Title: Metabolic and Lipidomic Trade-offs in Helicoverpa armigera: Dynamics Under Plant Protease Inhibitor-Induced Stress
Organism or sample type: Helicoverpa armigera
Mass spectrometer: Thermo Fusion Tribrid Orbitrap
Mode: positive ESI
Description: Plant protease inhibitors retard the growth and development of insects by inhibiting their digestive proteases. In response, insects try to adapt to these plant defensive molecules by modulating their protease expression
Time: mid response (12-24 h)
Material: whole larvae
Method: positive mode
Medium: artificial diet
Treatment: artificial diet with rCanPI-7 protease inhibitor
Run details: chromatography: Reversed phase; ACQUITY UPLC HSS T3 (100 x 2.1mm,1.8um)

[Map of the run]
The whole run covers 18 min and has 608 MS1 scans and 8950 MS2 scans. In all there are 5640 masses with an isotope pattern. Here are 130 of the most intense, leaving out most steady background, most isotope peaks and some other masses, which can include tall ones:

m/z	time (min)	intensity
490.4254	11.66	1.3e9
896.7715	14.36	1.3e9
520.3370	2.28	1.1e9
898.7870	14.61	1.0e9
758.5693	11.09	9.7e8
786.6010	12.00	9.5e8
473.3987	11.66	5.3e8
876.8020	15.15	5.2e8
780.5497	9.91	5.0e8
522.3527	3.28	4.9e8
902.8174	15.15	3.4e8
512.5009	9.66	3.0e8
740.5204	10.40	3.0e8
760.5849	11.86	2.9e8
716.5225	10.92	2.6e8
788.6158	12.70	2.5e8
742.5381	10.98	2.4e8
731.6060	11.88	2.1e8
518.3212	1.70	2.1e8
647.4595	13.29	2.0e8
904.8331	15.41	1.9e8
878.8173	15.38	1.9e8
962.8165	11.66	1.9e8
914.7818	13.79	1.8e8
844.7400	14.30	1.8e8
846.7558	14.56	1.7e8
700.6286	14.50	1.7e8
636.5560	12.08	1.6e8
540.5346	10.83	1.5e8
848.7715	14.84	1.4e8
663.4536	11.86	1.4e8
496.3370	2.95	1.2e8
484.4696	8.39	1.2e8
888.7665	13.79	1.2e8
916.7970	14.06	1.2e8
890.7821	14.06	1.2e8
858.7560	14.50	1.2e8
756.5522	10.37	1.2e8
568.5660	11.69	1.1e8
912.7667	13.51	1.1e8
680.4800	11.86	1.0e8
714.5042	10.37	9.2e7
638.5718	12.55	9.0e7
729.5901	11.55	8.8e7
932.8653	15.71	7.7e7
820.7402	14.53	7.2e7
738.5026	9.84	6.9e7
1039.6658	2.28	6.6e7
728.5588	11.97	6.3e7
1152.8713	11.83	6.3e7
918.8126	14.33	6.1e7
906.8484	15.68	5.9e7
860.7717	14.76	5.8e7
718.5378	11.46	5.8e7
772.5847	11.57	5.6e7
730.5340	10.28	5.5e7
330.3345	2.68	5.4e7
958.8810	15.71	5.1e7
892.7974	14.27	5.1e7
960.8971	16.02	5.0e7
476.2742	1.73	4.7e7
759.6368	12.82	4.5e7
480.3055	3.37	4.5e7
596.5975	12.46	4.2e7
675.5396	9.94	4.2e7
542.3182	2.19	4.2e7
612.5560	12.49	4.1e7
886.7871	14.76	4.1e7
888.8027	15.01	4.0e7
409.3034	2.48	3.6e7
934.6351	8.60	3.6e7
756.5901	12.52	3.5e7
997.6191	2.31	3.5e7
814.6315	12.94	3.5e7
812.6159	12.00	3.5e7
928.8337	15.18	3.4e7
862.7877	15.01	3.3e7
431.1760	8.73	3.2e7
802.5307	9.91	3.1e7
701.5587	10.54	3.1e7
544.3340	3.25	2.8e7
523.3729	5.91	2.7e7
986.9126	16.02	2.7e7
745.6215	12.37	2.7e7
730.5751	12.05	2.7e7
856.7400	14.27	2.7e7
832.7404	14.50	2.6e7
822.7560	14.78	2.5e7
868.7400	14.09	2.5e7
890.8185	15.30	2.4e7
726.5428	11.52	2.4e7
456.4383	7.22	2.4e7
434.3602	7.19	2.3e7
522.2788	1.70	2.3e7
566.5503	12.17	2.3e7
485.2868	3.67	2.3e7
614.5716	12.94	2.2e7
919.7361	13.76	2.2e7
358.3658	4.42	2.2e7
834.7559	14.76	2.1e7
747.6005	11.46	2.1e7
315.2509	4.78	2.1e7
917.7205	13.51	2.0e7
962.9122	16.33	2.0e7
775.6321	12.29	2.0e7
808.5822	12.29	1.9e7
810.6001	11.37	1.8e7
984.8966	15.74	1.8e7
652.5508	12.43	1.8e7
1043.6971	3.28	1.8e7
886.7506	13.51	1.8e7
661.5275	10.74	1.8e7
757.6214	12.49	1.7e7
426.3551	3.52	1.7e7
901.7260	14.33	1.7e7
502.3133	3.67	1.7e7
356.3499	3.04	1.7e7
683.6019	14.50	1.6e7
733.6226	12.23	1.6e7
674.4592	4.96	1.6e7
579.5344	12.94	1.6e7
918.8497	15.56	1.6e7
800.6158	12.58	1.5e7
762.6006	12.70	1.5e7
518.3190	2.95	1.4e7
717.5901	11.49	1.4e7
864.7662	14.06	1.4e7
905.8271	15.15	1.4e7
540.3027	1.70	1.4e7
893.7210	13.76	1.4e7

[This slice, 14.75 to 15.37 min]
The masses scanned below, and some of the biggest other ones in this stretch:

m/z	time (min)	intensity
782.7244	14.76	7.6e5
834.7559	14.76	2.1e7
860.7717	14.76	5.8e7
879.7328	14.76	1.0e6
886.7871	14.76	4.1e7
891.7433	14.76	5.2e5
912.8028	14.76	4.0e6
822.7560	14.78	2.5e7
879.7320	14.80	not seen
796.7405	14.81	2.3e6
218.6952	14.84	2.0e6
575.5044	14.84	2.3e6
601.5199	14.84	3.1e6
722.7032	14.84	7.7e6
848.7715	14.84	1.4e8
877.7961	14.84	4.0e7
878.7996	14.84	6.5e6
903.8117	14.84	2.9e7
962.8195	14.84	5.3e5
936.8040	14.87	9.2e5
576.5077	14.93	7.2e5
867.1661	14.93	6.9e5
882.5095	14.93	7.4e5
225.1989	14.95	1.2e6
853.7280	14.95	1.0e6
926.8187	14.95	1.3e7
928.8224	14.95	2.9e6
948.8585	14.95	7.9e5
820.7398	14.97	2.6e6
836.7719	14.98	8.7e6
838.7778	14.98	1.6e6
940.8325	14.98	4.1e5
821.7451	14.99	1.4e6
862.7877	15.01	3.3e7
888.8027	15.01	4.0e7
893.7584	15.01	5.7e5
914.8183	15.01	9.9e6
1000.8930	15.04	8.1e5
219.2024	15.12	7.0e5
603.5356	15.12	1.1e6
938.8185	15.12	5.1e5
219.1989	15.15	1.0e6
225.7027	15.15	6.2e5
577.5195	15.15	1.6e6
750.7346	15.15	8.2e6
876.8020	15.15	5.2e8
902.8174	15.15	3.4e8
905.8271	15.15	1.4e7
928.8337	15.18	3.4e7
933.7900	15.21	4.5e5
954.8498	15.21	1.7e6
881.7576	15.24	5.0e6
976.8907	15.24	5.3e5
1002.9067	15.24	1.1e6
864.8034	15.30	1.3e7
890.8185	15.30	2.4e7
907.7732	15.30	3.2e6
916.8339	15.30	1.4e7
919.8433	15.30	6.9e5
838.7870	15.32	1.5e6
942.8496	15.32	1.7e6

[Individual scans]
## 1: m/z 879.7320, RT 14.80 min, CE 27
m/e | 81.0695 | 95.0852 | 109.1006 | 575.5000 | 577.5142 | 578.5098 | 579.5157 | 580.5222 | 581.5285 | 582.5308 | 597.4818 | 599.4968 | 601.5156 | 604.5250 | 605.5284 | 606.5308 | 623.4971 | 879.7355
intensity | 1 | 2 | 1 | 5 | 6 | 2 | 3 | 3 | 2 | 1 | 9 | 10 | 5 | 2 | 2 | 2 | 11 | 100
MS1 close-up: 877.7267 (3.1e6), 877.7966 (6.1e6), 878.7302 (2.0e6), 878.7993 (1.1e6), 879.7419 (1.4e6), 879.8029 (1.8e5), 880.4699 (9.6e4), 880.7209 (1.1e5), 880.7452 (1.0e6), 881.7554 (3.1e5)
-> C55H100NaO6+; most likely C55H100O6 as [M+Na]+. No structure assigned. Likely class: Glycerolipids.
Assigned peaks: 879.7355 precursor | 623.4971 C39H68NaO4+ | 605.5284 C40H70NaO2+ | 579.5157 C40H67O2+ | 109.1006 C8H13+ | 95.0852 C7H11+ | 81.0695 C6H9+

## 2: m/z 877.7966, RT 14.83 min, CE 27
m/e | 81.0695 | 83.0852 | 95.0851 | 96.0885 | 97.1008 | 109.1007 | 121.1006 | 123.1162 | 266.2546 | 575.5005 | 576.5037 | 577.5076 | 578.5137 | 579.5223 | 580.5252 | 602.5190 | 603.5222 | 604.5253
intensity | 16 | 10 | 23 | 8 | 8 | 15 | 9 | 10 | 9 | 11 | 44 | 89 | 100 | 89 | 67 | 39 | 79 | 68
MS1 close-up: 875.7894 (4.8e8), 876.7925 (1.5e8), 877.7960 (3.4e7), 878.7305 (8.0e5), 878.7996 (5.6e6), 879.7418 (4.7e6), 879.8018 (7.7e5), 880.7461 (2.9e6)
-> Composition C54H105N2O6+; not identified further. This ion alone may not settle the call.
Assigned peaks: 604.5253 C38H70NO4+ | 603.5222 C34H71N2O6+ | 580.5252 C36H70NO4+ | 578.5137 C36H68NO4+ | 577.5076 C32H69N2O6+ | 123.1162 C9H15+ | 121.1006 C9H13+ | 109.1007 C8H13+ | 97.1008 C7H13+ | 95.0851 C7H11+ | 83.0852 C6H11+ | 81.0695 C6H9+

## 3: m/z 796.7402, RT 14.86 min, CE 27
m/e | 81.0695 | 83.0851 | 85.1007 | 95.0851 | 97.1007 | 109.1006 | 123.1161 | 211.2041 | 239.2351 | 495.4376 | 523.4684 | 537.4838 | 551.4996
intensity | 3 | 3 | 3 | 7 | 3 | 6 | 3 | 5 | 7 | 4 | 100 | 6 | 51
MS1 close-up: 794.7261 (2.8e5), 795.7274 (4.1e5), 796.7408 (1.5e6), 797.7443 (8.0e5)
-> C49H98NO6+; most likely C49H94O6 as [M+NH4]+. No structure assigned. Likely class: Glycerolipids.
Assigned peaks: 551.4996 C35H67O4+ | 537.4838 C34H65O4+ | 523.4684 C33H63O4+ | 239.2351 C16H31O+ | 211.2041 C14H27O+ | 109.1006 C8H13+ | 95.0851 C7H11+

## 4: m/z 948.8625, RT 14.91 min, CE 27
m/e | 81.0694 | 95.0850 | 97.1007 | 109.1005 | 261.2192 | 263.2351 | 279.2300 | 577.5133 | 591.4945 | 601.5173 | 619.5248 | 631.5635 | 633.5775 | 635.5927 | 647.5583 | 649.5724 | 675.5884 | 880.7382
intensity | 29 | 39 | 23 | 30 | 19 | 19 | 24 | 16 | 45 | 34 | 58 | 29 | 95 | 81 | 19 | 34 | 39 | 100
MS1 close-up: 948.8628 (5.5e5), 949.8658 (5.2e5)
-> Composition C59H114NO7+; not identified further. Likely class: Glycerolipids.
Assigned peaks: 675.5884 C43H79O5+ | 649.5724 C41H77O5+ | 647.5583 C41H75O5+ | 635.5927 C41H79O4+ | 633.5775 C41H77O4+ | 631.5635 C41H75O4+ | 619.5248 C39H71O5+ | 591.4945 C37H67O5+ | 577.5133 C37H69O4+ | 279.2300 C18H31O2+ | 263.2351 C18H31O+ | 261.2192 C18H29O+ | 109.1005 C8H13+ | 97.1007 C7H13+ | 95.0850 C7H11+ | 81.0694 C6H9+

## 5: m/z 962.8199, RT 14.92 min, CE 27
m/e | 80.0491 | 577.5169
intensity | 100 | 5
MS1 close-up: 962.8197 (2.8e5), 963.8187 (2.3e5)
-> Tentative composition C62H108NO6+.
Assigned peaks: 577.5169 C37H69O4+

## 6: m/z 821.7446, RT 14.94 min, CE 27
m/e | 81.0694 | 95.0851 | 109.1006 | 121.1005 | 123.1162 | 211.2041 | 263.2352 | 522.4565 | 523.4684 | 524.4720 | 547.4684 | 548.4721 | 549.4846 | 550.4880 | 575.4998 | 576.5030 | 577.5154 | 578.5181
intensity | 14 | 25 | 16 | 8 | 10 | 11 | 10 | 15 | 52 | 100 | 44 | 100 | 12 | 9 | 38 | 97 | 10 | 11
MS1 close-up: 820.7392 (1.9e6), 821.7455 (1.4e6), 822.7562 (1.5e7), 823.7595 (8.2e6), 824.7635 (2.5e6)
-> Tentative composition C51H98NO6+.

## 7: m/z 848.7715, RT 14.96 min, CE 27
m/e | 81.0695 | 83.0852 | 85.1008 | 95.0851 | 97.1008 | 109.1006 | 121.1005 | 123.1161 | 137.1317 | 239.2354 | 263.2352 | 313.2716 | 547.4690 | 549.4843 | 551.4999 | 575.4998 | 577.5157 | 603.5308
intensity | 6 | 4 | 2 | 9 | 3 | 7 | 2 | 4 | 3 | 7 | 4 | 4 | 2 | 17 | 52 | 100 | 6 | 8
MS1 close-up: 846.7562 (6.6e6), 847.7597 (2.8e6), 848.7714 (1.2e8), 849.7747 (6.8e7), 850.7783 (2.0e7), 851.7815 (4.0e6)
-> C53H102NO6+; most likely C53H98O6 as [M+NH4]+. No structure assigned. Likely class: Glycerolipids.
Assigned peaks: 603.5308 C39H71O4+ | 577.5157 C37H69O4+ | 575.4998 C37H67O4+ | 551.4999 C35H67O4+ | 549.4843 C35H65O4+ | 263.2352 C18H31O+ | 239.2354 C16H31O+ | 123.1161 C9H15+ | 109.1006 C8H13+ | 95.0851 C7H11+ | 81.0695 C6H9+

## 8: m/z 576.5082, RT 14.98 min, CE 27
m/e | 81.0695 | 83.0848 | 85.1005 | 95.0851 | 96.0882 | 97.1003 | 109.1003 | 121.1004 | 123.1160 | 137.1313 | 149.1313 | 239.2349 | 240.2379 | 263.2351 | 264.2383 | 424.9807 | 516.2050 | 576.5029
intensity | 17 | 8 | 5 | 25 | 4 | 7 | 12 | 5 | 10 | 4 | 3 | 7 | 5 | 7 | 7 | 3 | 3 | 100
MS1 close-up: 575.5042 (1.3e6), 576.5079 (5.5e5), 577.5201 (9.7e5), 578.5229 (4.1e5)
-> Tentative composition C37H67O4+.

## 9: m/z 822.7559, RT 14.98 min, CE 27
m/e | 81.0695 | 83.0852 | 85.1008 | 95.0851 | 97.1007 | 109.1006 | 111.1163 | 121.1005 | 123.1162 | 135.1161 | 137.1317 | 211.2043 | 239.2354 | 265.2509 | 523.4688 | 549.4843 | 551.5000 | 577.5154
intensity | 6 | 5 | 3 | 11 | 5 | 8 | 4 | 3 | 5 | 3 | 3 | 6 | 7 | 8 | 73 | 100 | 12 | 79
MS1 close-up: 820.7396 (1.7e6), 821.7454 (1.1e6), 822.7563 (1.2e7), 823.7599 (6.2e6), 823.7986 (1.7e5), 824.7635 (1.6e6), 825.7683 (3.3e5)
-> C51H100NO6+; most likely C51H96O6 as [M+NH4]+. No structure assigned. Likely class: Glycerolipids. A better scan would help confirm this.
Assigned peaks: 577.5154 C37H69O4+ | 551.5000 C35H67O4+ | 549.4843 C35H65O4+ | 523.4688 C33H63O4+ | 265.2509 C18H33O+ | 239.2354 C16H31O+ | 211.2043 C14H27O+ | 123.1162 C9H15+ | 109.1006 C8H13+ | 97.1007 C7H13+ | 95.0851 C7H11+ | 83.0852 C6H11+ | 81.0695 C6H9+

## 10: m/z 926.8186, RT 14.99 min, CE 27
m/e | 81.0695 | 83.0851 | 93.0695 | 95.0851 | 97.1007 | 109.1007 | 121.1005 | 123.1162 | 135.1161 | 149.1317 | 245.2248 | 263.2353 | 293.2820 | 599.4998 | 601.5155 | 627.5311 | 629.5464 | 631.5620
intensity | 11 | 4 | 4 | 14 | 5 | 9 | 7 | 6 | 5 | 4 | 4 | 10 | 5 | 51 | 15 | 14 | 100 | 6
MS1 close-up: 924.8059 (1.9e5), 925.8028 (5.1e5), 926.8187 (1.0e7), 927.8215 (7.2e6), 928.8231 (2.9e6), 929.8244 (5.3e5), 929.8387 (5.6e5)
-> C59H108NO6+; most likely C59H104O6 as [M+NH4]+. No structure assigned. Likely class: Glycerolipids.
Assigned peaks: 631.5620 C41H75O4+ | 629.5464 C41H73O4+ | 627.5311 C41H71O4+ | 601.5155 C39H69O4+ | 599.4998 C39H67O4+ | 293.2820 C20H37O+ | 263.2353 C18H31O+ | 245.2248 C18H29+ | 149.1317 C11H17+ | 135.1161 C10H15+ | 123.1162 C9H15+ | 121.1005 C9H13+ | 109.1007 C8H13+ | 97.1007 C7H13+ | 95.0851 C7H11+ | 81.0695 C6H9+

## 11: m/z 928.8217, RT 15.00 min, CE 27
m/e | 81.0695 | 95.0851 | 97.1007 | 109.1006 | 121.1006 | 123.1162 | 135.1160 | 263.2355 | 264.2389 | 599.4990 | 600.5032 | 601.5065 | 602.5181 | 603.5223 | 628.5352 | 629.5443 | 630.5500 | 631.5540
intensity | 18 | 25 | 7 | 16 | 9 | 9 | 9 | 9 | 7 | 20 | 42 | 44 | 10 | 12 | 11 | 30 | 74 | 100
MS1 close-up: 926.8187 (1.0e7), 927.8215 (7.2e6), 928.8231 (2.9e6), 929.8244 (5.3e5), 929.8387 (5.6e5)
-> Composition C59H108NO6+; not identified further. Likely class: Glycerolipids. The selected precursor is its M+2 isotope peak.

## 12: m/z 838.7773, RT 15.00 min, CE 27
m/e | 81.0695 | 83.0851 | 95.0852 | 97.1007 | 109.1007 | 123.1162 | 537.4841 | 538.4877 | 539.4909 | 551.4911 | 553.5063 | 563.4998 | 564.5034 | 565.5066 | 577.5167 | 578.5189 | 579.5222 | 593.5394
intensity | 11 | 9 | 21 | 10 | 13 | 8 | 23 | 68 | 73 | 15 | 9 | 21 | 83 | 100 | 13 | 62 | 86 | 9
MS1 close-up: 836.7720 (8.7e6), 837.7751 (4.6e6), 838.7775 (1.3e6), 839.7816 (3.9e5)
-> Tentative composition C52H102NO6+. Likely class: Glycerolipids. The selected precursor is its M+2 isotope peak.

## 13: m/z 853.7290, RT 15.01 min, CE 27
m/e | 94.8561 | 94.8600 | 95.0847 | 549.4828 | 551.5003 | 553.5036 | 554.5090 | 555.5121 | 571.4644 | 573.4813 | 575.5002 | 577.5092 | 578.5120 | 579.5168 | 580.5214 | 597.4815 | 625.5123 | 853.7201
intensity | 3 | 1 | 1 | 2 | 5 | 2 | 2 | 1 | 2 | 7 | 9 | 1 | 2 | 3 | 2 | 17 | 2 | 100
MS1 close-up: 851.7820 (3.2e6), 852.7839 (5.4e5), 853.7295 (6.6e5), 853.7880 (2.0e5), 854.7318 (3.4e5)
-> Tentative composition C53H98NaO6+.
Assigned peaks: 853.7201 precursor | 625.5123 C39H70NaO4+ | 597.4815 C37H66NaO4+ | 95.0847 C7H11+

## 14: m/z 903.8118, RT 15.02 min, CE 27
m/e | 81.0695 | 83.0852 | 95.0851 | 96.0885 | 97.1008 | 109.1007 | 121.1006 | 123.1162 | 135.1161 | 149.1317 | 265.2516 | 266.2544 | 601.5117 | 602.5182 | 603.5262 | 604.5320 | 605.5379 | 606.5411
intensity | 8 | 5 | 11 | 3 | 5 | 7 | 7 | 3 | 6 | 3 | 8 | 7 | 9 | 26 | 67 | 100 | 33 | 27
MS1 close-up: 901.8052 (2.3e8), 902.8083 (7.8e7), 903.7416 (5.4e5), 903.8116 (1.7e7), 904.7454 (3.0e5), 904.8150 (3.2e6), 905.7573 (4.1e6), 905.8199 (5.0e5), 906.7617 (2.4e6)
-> Composition C57H108NO6+; not identified further. Likely class: Glycerolipids. The selected precursor is its M+1 isotope peak.

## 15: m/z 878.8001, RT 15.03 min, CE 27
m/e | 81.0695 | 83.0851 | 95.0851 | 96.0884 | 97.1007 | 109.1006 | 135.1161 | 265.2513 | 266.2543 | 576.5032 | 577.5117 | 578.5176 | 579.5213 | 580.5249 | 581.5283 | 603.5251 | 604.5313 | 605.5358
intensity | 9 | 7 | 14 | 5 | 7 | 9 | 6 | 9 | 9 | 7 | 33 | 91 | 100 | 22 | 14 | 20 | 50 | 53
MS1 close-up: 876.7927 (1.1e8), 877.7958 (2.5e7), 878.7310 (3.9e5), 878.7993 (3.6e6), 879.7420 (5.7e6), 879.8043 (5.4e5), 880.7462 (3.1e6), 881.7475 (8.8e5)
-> Composition C55H106NO6+; not identified further. Likely class: Glycerolipids. The selected precursor is its M+2 isotope peak.

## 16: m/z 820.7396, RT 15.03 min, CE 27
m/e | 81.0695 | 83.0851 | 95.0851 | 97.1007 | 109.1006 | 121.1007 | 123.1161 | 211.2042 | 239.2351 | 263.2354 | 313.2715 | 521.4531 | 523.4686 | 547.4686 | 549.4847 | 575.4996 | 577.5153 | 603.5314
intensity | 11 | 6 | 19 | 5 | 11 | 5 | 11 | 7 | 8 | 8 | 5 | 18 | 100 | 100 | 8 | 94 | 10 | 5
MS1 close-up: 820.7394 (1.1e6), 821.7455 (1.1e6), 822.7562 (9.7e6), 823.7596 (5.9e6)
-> C51H98NO6+; most likely C51H94O6 as [M+NH4]+. No structure assigned. Likely class: Glycerolipids.
Assigned peaks: 603.5314 C39H71O4+ | 577.5153 C37H69O4+ | 575.4996 C37H67O4+ | 549.4847 C35H65O4+ | 547.4686 C35H63O4+ | 523.4686 C33H63O4+ | 521.4531 C33H61O4+ | 313.2715 C19H37O3+ | 263.2354 C18H31O+ | 239.2351 C16H31O+ | 211.2042 C14H27O+ | 123.1161 C9H15+ | 121.1007 C9H13+ | 109.1006 C8H13+ | 97.1007 C7H13+ | 95.0851 C7H11+ | 83.0851 C6H11+ | 81.0695 C6H9+

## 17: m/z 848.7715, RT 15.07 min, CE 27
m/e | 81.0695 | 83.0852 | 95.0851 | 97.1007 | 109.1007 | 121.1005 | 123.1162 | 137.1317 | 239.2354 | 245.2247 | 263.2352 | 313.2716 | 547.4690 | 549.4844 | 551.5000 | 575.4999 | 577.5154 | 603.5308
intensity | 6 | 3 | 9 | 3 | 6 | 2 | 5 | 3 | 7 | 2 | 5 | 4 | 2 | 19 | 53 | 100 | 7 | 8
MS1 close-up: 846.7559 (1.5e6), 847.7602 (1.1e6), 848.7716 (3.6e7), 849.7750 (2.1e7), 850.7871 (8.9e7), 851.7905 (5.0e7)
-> C53H102NO6+; most likely C53H98O6 as [M+NH4]+. No structure assigned. Likely class: Glycerolipids.
Assigned peaks: 603.5308 C39H71O4+ | 577.5154 C37H69O4+ | 575.4999 C37H67O4+ | 551.5000 C35H67O4+ | 549.4844 C35H65O4+ | 263.2352 C18H31O+ | 239.2354 C16H31O+ | 123.1162 C9H15+ | 109.1007 C8H13+ | 95.0851 C7H11+ | 81.0695 C6H9+

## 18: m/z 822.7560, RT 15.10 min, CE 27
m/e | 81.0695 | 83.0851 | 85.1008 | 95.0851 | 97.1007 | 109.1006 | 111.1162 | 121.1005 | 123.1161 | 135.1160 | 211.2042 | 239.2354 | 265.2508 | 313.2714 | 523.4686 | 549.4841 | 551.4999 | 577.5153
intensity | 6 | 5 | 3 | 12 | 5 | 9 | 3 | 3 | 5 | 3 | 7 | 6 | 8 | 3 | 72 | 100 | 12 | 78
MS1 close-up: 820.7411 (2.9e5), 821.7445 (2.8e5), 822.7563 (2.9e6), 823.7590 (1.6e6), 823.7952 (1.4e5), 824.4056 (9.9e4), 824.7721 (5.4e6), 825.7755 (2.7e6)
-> C51H100NO6+; most likely C51H96O6 as [M+NH4]+. No structure assigned. Likely class: Glycerolipids.
Assigned peaks: 577.5153 C37H69O4+ | 551.4999 C35H67O4+ | 549.4841 C35H65O4+ | 523.4686 C33H63O4+ | 265.2508 C18H33O+ | 239.2354 C16H31O+ | 211.2042 C14H27O+ | 123.1161 C9H15+ | 109.1006 C8H13+ | 97.1007 C7H13+ | 95.0851 C7H11+ | 83.0851 C6H11+ | 81.0695 C6H9+

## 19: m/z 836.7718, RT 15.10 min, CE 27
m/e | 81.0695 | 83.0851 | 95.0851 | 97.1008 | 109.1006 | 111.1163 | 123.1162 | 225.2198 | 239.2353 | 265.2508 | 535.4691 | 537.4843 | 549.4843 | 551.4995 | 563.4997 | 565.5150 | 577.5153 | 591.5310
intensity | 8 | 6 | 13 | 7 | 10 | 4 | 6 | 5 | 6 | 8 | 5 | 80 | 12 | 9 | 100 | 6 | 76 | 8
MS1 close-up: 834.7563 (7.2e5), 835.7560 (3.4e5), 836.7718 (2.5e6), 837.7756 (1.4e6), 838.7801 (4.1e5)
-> Tentative composition C52H102NO6+.
Assigned peaks: 591.5310 C38H71O4+ | 577.5153 C37H69O4+ | 565.5150 C36H69O4+ | 563.4997 C36H67O4+ | 551.4995 C35H67O4+ | 549.4843 C35H65O4+ | 537.4843 C34H65O4+ | 535.4691 C34H63O4+ | 265.2508 C18H33O+ | 239.2353 C16H31O+ | 225.2198 C15H29O+ | 123.1162 C9H15+ | 111.1163 C8H15+ | 109.1006 C8H13+ | 97.1008 C7H13+ | 95.0851 C7H11+ | 83.0851 C6H11+ | 81.0695 C6H9+

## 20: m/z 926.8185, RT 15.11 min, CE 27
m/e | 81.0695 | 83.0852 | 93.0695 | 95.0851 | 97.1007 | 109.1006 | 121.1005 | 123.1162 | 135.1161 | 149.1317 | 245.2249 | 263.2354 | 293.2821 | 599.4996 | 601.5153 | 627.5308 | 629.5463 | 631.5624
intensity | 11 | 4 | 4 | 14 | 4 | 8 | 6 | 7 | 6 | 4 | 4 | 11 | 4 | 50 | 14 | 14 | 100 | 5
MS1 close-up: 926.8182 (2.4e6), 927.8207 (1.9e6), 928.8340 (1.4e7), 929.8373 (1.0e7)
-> C59H108NO6+; most likely C59H104O6 as [M+NH4]+. No structure assigned. Likely class: Glycerolipids.
Assigned peaks: 631.5624 C41H75O4+ | 629.5463 C41H73O4+ | 627.5308 C41H71O4+ | 601.5153 C39H69O4+ | 599.4996 C39H67O4+ | 293.2821 C20H37O+ | 263.2354 C18H31O+ | 245.2249 C18H29+ | 149.1317 C11H17+ | 135.1161 C10H15+ | 123.1162 C9H15+ | 121.1005 C9H13+ | 109.1006 C8H13+ | 97.1007 C7H13+ | 95.0851 C7H11+ | 81.0695 C6H9+

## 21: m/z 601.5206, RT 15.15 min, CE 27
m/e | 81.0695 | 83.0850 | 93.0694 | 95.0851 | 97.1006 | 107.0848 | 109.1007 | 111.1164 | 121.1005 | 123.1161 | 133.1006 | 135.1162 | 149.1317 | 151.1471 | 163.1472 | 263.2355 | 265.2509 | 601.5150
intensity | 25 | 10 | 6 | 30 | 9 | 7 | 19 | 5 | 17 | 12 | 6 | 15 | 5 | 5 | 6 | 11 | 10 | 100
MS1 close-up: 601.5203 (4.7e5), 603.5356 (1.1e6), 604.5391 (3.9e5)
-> C39H69O4+; most likely C39H70O5 as [M+H-H2O]+. No structure assigned. Likely class: Glycerolipids.
Assigned peaks: 601.5150 precursor | 265.2509 C18H33O+ | 263.2355 C18H31O+ | 163.1472 C12H19+ | 151.1471 C11H19+ | 149.1317 C11H17+ | 135.1162 C10H15+ | 133.1006 C10H13+ | 123.1161 C9H15+ | 121.1005 C9H13+ | 111.1164 C8H15+ | 109.1007 C8H13+ | 107.0848 C8H11+ | 97.1006 C7H13+ | 95.0851 C7H11+ | 93.0694 C7H9+ | 83.0850 C6H11+ | 81.0695 C6H9+

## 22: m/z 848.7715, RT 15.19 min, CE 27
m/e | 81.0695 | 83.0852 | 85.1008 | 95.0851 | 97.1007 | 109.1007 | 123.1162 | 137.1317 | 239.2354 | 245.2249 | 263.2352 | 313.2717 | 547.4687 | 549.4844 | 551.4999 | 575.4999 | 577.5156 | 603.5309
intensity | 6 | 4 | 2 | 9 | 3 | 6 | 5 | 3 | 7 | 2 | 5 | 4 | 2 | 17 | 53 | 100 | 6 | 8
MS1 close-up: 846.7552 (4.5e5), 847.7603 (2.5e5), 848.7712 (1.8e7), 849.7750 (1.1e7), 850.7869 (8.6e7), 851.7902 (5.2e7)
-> C53H102NO6+; most likely C53H98O6 as [M+NH4]+. No structure assigned. Likely class: Glycerolipids.
Assigned peaks: 603.5309 C39H71O4+ | 577.5156 C37H69O4+ | 575.4999 C37H67O4+ | 551.4999 C35H67O4+ | 549.4844 C35H65O4+ | 263.2352 C18H31O+ | 239.2354 C16H31O+ | 123.1162 C9H15+ | 109.1007 C8H13+ | 95.0851 C7H11+ | 81.0695 C6H9+

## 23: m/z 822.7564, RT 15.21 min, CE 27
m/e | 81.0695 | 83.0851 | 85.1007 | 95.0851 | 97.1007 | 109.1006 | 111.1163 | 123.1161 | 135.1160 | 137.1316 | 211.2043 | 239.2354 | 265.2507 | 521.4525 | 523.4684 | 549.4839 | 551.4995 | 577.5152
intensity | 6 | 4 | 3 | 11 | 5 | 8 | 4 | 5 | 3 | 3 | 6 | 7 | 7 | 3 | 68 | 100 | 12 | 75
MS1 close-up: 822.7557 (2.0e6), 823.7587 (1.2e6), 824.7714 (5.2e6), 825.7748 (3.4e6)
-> C51H100NO6+; most likely C51H96O6 as [M+NH4]+. No structure assigned. Likely class: Glycerolipids.
Assigned peaks: 577.5152 C37H69O4+ | 551.4995 C35H67O4+ | 549.4839 C35H65O4+ | 523.4684 C33H63O4+ | 265.2507 C18H33O+ | 239.2354 C16H31O+ | 211.2043 C14H27O+ | 123.1161 C9H15+ | 109.1006 C8H13+ | 97.1007 C7H13+ | 95.0851 C7H11+ | 83.0851 C6H11+ | 81.0695 C6H9+

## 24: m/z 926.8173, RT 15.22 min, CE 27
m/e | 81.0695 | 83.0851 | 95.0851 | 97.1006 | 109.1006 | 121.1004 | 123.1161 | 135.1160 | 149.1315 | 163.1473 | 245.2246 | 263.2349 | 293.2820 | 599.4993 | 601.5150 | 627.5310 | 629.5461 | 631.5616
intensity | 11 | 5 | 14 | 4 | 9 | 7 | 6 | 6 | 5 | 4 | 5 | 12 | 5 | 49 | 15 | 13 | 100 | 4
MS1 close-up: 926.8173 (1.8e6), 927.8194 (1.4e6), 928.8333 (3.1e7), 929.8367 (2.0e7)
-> C59H108NO6+; most likely C59H104O6 as [M+NH4]+. No structure assigned. Likely class: Glycerolipids.
Assigned peaks: 631.5616 C41H75O4+ | 629.5461 C41H73O4+ | 627.5310 C41H71O4+ | 601.5150 C39H69O4+ | 599.4993 C39H67O4+ | 293.2820 C20H37O+ | 263.2349 C18H31O+ | 245.2246 C18H29+ | 149.1315 C11H17+ | 135.1160 C10H15+ | 123.1161 C9H15+ | 121.1004 C9H13+ | 109.1006 C8H13+ | 97.1006 C7H13+ | 95.0851 C7H11+ | 83.0851 C6H11+ | 81.0695 C6H9+

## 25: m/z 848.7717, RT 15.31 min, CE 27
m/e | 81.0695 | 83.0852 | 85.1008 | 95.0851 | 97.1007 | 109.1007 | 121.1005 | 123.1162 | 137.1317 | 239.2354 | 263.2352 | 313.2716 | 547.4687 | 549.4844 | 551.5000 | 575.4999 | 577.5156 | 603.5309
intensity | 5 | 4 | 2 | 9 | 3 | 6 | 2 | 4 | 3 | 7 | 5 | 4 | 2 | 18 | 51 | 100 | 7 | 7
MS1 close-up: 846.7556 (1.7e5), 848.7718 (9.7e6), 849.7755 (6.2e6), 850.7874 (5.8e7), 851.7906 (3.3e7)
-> C53H102NO6+; most likely C53H98O6 as [M+NH4]+. No structure assigned. Likely class: Glycerolipids.
Assigned peaks: 603.5309 C39H71O4+ | 577.5156 C37H69O4+ | 575.4999 C37H67O4+ | 551.5000 C35H67O4+ | 549.4844 C35H65O4+ | 263.2352 C18H31O+ | 239.2354 C16H31O+ | 123.1162 C9H15+ | 109.1007 C8H13+ | 95.0851 C7H11+ | 83.0852 C6H11+ | 81.0695 C6H9+

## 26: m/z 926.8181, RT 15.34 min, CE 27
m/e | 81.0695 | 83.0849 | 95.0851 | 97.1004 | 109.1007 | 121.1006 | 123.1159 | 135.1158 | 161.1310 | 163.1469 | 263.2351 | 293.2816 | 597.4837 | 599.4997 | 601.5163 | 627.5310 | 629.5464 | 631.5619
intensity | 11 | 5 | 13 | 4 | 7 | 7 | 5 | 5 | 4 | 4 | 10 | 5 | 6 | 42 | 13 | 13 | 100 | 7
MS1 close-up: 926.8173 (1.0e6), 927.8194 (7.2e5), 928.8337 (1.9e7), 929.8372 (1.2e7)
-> C59H108NO6+; most likely C59H104O6 as [M+NH4]+. No structure assigned. Likely class: Glycerolipids.
Assigned peaks: 631.5619 C41H75O4+ | 629.5464 C41H73O4+ | 627.5310 C41H71O4+ | 601.5163 C39H69O4+ | 599.4997 C39H67O4+ | 597.4837 C39H65O4+ | 293.2816 C20H37O+ | 263.2351 C18H31O+ | 163.1469 C12H19+ | 161.1310 C12H17+ | 135.1158 C10H15+ | 123.1159 C9H15+ | 121.1006 C9H13+ | 109.1007 C8H13+ | 95.0851 C7H11+ | 83.0849 C6H11+ | 81.0695 C6H9+

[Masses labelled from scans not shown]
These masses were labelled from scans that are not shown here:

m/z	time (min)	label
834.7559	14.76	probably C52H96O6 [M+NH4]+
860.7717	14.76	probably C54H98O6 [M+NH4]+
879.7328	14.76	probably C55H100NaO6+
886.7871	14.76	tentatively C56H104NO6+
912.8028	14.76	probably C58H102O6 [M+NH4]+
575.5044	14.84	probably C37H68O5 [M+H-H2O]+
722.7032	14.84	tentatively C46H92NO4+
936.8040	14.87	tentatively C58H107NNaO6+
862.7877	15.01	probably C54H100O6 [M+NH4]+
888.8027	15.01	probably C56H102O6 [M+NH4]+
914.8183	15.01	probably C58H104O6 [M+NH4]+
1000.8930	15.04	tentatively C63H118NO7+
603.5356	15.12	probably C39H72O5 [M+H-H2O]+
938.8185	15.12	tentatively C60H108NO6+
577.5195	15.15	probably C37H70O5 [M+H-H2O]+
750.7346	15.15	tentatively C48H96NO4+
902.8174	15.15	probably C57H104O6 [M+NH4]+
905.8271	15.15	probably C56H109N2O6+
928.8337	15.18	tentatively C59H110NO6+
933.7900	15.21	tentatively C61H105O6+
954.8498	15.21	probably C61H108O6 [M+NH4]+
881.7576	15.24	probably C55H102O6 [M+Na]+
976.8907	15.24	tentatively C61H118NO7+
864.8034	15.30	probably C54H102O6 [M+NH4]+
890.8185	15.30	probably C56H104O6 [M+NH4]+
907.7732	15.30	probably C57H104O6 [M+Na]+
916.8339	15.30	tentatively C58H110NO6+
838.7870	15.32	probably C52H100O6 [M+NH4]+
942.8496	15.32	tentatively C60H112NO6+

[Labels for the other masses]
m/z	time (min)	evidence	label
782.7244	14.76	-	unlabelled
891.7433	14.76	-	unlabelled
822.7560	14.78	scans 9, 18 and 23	probably C51H96O6 [M+NH4]+
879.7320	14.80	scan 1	probably C55H100O6 [M+Na]+ (not in the survey scan, so doubtful)
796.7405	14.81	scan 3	probably C49H94O6 [M+NH4]+
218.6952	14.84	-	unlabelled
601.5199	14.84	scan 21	probably C39H70O5 [M+H-H2O]+
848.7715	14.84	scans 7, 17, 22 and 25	probably C53H98O6 [M+NH4]+
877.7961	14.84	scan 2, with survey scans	probably an isotope peak of 874.7872, and not the ion that its scan alone suggests
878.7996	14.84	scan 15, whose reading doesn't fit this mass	unlabelled
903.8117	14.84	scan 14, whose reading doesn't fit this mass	unlabelled
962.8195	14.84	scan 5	tentatively C62H108NO6+
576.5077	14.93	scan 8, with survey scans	probably an isotope peak of 575.5044
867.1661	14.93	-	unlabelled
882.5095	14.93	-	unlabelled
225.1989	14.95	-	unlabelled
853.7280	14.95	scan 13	tentatively C53H98NaO6+
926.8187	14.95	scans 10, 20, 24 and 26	probably C59H104O6 [M+NH4]+
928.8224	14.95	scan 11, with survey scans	probably an isotope peak of 926.8187
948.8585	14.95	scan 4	C59H114NO7+
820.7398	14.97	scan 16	probably C51H94O6 [M+NH4]+
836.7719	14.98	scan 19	tentatively C52H102NO6+
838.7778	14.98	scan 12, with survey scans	probably an isotope peak of 836.7719
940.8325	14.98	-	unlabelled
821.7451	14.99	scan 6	perhaps an isotope peak of C51H98NO6+
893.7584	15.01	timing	probably [M+Na]+ of the molecule that gives 888.8027 (C56H102O6)
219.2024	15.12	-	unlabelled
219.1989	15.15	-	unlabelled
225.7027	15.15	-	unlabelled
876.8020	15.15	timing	probably [M+NH4]+ of the molecule that gives 881.7576 (C55H102O6)
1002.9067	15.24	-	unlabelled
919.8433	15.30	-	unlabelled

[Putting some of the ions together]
- At 15.01 min, 2 masses probably come from one molecule, C56H102O6: 888.8027 [M+NH4]+ and 893.7584 [M+Na]+.
- At 15.24 min, 2 masses probably come from one molecule, C55H102O6: 881.7576 [M+Na]+ and 876.8020 [M+NH4]+.